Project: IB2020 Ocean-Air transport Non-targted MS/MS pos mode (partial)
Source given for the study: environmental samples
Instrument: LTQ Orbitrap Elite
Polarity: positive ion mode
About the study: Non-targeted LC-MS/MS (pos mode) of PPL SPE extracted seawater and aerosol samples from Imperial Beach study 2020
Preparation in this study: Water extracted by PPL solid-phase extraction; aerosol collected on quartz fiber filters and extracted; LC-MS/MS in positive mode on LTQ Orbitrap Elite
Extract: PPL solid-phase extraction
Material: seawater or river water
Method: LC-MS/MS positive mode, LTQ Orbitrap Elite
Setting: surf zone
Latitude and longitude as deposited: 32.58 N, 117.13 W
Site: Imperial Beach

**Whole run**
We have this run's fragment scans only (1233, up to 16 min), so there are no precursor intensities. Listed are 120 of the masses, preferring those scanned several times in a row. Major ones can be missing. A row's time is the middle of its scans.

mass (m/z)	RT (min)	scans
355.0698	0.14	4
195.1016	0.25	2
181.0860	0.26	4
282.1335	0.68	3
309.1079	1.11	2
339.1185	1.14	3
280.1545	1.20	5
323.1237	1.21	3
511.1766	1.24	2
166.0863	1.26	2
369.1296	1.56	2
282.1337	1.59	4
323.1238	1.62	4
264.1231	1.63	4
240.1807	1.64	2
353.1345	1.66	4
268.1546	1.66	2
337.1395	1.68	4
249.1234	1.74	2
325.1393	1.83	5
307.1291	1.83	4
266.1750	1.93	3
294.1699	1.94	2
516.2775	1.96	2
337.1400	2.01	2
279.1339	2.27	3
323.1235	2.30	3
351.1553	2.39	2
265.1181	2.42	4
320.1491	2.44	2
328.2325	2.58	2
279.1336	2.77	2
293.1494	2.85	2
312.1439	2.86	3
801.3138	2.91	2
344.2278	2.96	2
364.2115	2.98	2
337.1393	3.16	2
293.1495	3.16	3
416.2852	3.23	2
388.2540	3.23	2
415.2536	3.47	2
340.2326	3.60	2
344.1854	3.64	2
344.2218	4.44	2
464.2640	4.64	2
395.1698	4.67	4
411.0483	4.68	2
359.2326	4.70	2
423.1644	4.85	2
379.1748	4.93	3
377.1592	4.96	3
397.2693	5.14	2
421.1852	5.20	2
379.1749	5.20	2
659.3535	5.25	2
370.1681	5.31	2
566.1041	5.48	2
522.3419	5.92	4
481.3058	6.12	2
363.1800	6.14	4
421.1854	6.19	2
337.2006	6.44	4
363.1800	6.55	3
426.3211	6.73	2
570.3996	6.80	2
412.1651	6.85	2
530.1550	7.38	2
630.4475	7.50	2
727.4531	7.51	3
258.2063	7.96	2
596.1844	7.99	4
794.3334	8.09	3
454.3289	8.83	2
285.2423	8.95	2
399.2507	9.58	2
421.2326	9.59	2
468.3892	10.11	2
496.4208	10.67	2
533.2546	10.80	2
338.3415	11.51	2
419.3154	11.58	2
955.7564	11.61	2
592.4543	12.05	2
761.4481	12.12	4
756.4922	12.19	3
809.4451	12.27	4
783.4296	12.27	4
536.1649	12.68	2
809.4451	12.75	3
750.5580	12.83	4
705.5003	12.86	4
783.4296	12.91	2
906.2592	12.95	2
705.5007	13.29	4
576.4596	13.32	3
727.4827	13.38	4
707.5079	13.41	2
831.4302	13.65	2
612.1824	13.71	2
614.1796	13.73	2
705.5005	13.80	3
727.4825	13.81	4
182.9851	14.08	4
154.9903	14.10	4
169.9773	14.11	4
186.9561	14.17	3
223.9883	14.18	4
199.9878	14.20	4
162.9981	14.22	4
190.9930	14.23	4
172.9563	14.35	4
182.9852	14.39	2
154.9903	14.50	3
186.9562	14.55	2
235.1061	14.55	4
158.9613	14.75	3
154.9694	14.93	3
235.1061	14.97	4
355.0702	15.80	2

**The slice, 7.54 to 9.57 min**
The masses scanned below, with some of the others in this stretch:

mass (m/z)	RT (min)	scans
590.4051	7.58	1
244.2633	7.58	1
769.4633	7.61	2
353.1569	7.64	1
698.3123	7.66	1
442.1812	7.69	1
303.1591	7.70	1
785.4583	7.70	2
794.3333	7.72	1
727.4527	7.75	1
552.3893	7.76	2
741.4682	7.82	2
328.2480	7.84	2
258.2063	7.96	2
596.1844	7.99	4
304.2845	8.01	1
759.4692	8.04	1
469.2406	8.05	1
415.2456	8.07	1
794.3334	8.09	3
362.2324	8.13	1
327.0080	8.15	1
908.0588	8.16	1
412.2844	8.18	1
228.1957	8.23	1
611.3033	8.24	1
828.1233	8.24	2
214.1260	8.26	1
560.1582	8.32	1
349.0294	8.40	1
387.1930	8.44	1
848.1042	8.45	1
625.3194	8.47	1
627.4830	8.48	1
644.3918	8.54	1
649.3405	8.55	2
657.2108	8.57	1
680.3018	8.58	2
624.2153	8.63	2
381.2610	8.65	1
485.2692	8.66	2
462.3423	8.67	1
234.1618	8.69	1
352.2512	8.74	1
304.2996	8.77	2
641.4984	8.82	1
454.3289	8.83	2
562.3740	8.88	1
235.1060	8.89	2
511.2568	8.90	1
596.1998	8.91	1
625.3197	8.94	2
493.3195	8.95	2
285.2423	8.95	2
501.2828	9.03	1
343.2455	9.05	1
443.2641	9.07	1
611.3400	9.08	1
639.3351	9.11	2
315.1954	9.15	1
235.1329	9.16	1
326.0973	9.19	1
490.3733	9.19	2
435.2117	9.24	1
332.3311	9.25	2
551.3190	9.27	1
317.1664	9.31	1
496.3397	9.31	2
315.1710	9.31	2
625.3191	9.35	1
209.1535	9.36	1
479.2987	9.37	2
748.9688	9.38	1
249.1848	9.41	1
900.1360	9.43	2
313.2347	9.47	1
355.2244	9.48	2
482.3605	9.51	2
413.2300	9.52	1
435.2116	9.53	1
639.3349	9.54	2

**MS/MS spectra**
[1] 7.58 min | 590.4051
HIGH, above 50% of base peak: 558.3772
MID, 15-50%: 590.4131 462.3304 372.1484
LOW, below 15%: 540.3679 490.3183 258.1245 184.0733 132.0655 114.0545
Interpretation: Ion C34H56NO7+, likely [M+H]+ of C34H55NO7; structure open. Estimated probability 0.83.

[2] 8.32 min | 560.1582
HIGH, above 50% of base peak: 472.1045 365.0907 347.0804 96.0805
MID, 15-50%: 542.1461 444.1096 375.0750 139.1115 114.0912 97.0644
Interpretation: Tentative formulas, best first: C30H27ClN3O6+, score 0.09. Neutral losses: H2O to 542.1461. Low-mass fragments fit 139.1115 C9H15O+, 114.0912 C6H12NO+, 97.0644 C6H9O+, 96.0805 C6H10N+.

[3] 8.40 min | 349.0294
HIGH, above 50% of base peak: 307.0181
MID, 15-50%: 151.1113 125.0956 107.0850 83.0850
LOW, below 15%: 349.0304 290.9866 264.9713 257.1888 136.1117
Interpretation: Tentative formulas, best first: C10H15NaO10P+, score 0.52; C14H14BrN4O2+, score 0.31. The first would be C10H15O10P as [M+Na]+. Neutral losses: C2H2O to 307.0181. Low-mass fragments fit 125.0956 C8H13O+, 107.0850 C8H11+, 83.0850 C6H11+.

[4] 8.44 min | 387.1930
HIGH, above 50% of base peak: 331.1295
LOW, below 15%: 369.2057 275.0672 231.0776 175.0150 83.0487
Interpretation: Best ion formula, uncertain: C21H32KO4+. This ion alone may not settle the call. Estimated probability 0.54.

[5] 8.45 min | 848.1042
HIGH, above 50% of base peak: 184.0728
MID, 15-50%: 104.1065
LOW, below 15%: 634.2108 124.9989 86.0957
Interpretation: Low-mass fragments fit 104.1065 C5H14NO+, 86.0957 C5H12N+. Commonly read as 104.1065 (choline), though other structures fit.

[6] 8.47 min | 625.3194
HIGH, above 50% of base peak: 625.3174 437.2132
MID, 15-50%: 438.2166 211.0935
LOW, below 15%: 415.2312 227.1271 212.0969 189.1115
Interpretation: Best ion formula, uncertain: C30H50NaO12+.

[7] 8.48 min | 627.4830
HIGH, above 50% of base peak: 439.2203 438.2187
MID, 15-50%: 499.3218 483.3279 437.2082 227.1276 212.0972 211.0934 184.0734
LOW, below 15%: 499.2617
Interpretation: Best ion formula, uncertain: C36H67O8+. A better scan would help confirm this.

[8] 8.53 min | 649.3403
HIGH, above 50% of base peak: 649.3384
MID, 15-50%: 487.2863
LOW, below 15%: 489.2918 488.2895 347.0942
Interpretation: Ion C29H54NaO14+, likely [M+Na]+ of C29H54O14; structure open. Estimated probability 0.97. Likely class: Glycerolipids.

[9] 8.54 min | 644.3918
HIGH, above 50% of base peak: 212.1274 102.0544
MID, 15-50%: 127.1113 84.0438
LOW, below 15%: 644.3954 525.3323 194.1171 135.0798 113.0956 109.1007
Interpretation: Tentative formulas, best first: C35H54N3O8+, score 0.09. Low-mass fragments fit 135.0798 C9H11O+, 127.1113 C8H15O+, 113.0956 C7H13O+, 102.0544 C4H8NO2+, 84.0438 C4H6NO+. Commonly read as 84.0438 (glutamate or glutamine fragment), though other structures fit.

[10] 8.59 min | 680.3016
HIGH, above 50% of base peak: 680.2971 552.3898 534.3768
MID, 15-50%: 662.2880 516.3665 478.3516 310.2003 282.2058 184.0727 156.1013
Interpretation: Neutral losses: H2O to 662.2880. Low-mass fragments fit 156.1013 C8H14NO2+.

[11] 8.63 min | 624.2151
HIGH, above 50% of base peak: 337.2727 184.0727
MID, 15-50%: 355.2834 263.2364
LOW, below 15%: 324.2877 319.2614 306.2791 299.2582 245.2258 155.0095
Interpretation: Unassigned.

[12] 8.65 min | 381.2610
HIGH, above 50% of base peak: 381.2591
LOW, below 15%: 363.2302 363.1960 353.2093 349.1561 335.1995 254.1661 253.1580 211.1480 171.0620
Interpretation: No annotation.

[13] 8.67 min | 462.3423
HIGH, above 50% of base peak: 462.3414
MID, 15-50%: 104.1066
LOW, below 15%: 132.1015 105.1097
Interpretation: Tentatively LDGCC 14:0, CCCCCCCCCCCCCC(=O)OCC(O)COC(OCC[N+](C)(C)C)C(=O)[O-] or a related isomer (C24H47NO7, [M+H]+). Estimated probability 0.63.

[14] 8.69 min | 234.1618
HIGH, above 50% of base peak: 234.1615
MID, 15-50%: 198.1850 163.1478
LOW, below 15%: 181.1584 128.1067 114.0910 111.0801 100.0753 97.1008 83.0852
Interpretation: Best ion formula, uncertain: C12H25ClNO+. Estimated probability 0.79.

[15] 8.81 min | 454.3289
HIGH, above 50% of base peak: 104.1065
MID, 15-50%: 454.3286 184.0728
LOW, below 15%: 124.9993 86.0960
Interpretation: Probably LPC O-14:0, C22H48NO6P, as [M+H]+. Estimated probability 0.80.

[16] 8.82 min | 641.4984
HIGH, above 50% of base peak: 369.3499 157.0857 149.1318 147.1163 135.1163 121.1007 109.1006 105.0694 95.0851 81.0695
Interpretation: Ion C37H69O8+, likely [M+H]+ of C37H68O8; structure open. Estimated probability 0.87.

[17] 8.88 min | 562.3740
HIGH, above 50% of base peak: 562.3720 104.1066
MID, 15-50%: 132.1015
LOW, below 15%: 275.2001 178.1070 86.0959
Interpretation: Tentatively LDGCC 22:6, CCC=CCC=CCC=CCC=CCC=CCC=CCCC(=O)OCC(O)COC(OCC[N+](C)(C)C)C(=O)[O-] or a related isomer (C32H51NO7, [M+H]+). Estimated probability 0.65.

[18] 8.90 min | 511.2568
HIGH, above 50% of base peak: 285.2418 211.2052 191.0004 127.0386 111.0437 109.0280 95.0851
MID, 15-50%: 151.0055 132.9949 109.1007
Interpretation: A weak lead: SQMG 14:0, C23H44O11S, [M+H-H2O]+. Estimated probability 0.51.

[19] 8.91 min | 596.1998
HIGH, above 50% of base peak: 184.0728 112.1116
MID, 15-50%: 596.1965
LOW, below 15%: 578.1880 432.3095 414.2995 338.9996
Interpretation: Tentative formulas, best first: C31H31N3NaO8+, score 0.63. The first would be C31H31N3O8 as [M+Na]+. Low-mass fragments fit 112.1116 C7H14N+.

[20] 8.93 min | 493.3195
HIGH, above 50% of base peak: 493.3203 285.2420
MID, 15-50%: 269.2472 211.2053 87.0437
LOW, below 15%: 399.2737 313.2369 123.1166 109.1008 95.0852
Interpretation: Tentative formulas, best first: C25H49O7S+, score 0.78. The first would be C25H48O7S as [M+H]+. Low-mass fragments fit 123.1166 C9H15+, 109.1008 C8H13+, 95.0852 C7H11+, 87.0437 C4H7O2+.

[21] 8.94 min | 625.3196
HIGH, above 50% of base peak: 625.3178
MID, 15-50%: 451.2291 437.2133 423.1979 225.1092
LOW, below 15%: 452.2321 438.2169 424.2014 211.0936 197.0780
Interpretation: Best ion formula, uncertain: C30H50NaO12+.

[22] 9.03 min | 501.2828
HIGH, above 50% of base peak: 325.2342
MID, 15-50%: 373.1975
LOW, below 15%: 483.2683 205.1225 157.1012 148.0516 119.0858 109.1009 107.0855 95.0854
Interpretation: Low-mass fragments fit 109.1009 C8H13+, 107.0855 C8H11+, 95.0854 C7H11+.

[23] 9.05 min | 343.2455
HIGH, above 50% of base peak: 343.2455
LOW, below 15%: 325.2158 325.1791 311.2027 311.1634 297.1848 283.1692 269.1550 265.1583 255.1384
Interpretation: The ion is C17H36NaO5+. This ion alone may not settle the call.

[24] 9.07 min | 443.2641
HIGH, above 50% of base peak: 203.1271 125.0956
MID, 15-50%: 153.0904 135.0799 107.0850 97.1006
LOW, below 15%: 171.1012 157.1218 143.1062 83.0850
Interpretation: Ion C23H39O8+, likely [M+H]+ of C23H38O8; structure open. Estimated probability 0.74.

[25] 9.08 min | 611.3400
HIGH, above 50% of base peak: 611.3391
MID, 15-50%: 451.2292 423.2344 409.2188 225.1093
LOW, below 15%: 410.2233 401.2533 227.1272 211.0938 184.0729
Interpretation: No confident match or formula.

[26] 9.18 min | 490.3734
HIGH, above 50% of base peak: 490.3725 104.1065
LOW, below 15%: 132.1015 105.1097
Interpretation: [M+H]+ of C26H51NO7; probably LDGCC 16:0, CCCCCCCCCCCCCCCC(=O)OCC(O)COC(OCC[N+](C)(C)C)C(=O)[O-] or a near isomer. Estimated probability 0.84.

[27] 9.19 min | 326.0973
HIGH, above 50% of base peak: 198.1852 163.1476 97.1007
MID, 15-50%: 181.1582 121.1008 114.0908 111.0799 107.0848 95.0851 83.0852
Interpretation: Low-mass fragments fit 121.1008 C9H13+, 114.0908 C6H12NO+, 107.0848 C8H11+, 97.1007 C7H13+, 83.0852 C6H11+.

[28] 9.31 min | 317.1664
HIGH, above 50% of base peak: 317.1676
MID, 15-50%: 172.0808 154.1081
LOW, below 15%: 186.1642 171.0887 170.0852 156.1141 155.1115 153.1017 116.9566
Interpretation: Low-mass fragments fit 154.1081 C6H12N5+, 153.1017 C8H13N2O+.

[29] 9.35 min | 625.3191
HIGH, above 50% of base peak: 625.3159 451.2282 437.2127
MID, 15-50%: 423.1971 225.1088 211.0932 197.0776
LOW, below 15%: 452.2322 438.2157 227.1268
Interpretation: Best ion formula, uncertain: C30H50NaO12+.

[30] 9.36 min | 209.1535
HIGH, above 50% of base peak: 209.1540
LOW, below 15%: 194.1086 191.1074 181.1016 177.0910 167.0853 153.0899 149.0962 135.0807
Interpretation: Best ion formula, uncertain: C13H21O2+.

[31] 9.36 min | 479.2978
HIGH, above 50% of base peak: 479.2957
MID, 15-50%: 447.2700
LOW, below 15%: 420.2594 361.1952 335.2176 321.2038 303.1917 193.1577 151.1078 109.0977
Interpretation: Ion C25H44NaO7+, likely [M+Na]+ of C25H44O7; structure open. Estimated probability 0.87.

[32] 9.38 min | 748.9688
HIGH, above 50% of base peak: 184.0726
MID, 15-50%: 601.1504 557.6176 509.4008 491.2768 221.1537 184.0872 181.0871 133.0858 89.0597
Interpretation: Low-mass fragments fit 133.0858 C6H13O3+, 89.0597 C4H9O2+. Commonly read as 133.0858 (polyethylene glycol unit), 89.0597 (polyethylene glycol unit), though other structures fit.

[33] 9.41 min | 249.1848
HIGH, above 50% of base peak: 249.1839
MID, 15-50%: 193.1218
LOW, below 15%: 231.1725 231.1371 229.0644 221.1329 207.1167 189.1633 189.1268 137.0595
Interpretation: The ion is C16H25O2+. A better scan would help confirm this. Estimated probability 0.97.

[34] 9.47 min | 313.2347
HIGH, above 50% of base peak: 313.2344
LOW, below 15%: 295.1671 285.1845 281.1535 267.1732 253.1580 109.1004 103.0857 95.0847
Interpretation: The ion is C16H34NaO4+. This ion alone may not settle the call.

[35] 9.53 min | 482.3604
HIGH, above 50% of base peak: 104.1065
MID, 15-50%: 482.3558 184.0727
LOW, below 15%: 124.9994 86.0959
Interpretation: Probably LPC O-16:0, C24H52NO6P, as [M+H]+. Estimated probability 0.84.

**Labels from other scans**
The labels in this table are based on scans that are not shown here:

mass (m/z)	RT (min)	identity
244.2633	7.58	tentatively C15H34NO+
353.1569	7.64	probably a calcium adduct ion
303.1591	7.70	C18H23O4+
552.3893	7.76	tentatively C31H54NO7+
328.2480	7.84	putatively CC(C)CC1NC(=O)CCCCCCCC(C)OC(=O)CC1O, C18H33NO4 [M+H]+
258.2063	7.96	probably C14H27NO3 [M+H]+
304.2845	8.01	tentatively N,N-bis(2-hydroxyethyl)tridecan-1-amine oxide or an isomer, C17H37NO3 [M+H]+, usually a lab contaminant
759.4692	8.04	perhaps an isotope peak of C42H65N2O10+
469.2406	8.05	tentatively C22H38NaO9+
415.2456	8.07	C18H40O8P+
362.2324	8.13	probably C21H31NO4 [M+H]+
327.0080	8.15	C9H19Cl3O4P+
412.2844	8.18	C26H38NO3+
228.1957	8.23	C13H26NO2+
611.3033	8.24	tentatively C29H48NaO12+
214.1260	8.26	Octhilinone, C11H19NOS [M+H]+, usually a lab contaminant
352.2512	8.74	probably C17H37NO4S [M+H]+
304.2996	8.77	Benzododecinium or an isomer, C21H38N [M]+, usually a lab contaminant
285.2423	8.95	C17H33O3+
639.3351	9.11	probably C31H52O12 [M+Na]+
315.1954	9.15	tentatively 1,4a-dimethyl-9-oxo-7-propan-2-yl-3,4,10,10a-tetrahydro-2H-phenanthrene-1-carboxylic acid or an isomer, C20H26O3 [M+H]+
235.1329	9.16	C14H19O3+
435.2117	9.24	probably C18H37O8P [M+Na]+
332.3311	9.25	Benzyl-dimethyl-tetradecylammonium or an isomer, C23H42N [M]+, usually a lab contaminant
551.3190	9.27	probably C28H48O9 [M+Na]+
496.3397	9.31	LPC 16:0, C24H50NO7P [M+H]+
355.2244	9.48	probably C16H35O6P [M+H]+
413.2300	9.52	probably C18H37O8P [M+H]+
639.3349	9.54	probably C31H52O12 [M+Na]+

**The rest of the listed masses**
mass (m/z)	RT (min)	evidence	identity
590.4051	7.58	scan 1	probably C34H55NO7 [M+H]+
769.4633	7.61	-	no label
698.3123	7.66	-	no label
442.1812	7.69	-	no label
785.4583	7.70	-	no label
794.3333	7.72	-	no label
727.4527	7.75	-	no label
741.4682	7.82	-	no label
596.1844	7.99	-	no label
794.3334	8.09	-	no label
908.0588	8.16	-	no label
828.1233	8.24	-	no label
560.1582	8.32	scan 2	no label
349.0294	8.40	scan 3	no label
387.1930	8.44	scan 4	tentatively C21H32KO4+
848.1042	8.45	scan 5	no label
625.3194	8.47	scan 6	tentatively C30H50NaO12+
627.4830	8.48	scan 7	tentatively C36H67O8+
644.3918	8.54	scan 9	no label
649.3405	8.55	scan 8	probably C29H54O14 [M+Na]+
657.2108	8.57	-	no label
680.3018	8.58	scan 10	no label
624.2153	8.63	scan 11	no label
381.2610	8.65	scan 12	no label
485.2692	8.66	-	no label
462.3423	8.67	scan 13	tentatively LDGCC 14:0 or an isomer, C24H47NO7 [M+H]+
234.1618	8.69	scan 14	tentatively C12H25ClNO+
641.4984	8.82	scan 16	probably C37H68O8 [M+H]+
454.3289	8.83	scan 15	likely LPC O-14:0, C22H48NO6P [M+H]+
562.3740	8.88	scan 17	tentatively LDGCC 22:6 or an isomer, C32H51NO7 [M+H]+
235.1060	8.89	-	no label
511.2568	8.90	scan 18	tentatively SQMG 14:0, C23H44O11S [M+H-H2O]+
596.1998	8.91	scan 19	no label
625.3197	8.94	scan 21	tentatively C30H50NaO12+
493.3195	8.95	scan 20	no label
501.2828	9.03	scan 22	no label
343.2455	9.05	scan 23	probably C17H36NaO5+
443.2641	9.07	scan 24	probably C23H38O8 [M+H]+
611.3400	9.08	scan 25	no label
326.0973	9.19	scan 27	no label
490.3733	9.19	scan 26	likely LDGCC 16:0 or an isomer, C26H51NO7 [M+H]+
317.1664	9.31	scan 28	no label
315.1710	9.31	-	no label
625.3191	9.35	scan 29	tentatively C30H50NaO12+
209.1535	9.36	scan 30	tentatively C13H21O2+
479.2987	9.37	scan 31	probably C25H44O7 [M+Na]+
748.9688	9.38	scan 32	no label
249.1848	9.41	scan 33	probably C16H25O2+
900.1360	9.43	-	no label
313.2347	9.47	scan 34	probably C16H34NaO4+
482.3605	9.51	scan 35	likely LPC O-16:0, C24H52NO6P [M+H]+
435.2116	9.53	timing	probably [M+Na]+ of the molecule that gives 413.2300 (C18H37O8P)

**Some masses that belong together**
- At 9.52 min, 2 masses probably come from one molecule, C18H37O8P: 413.2300 [M+H]+ and 435.2116 [M+Na]+.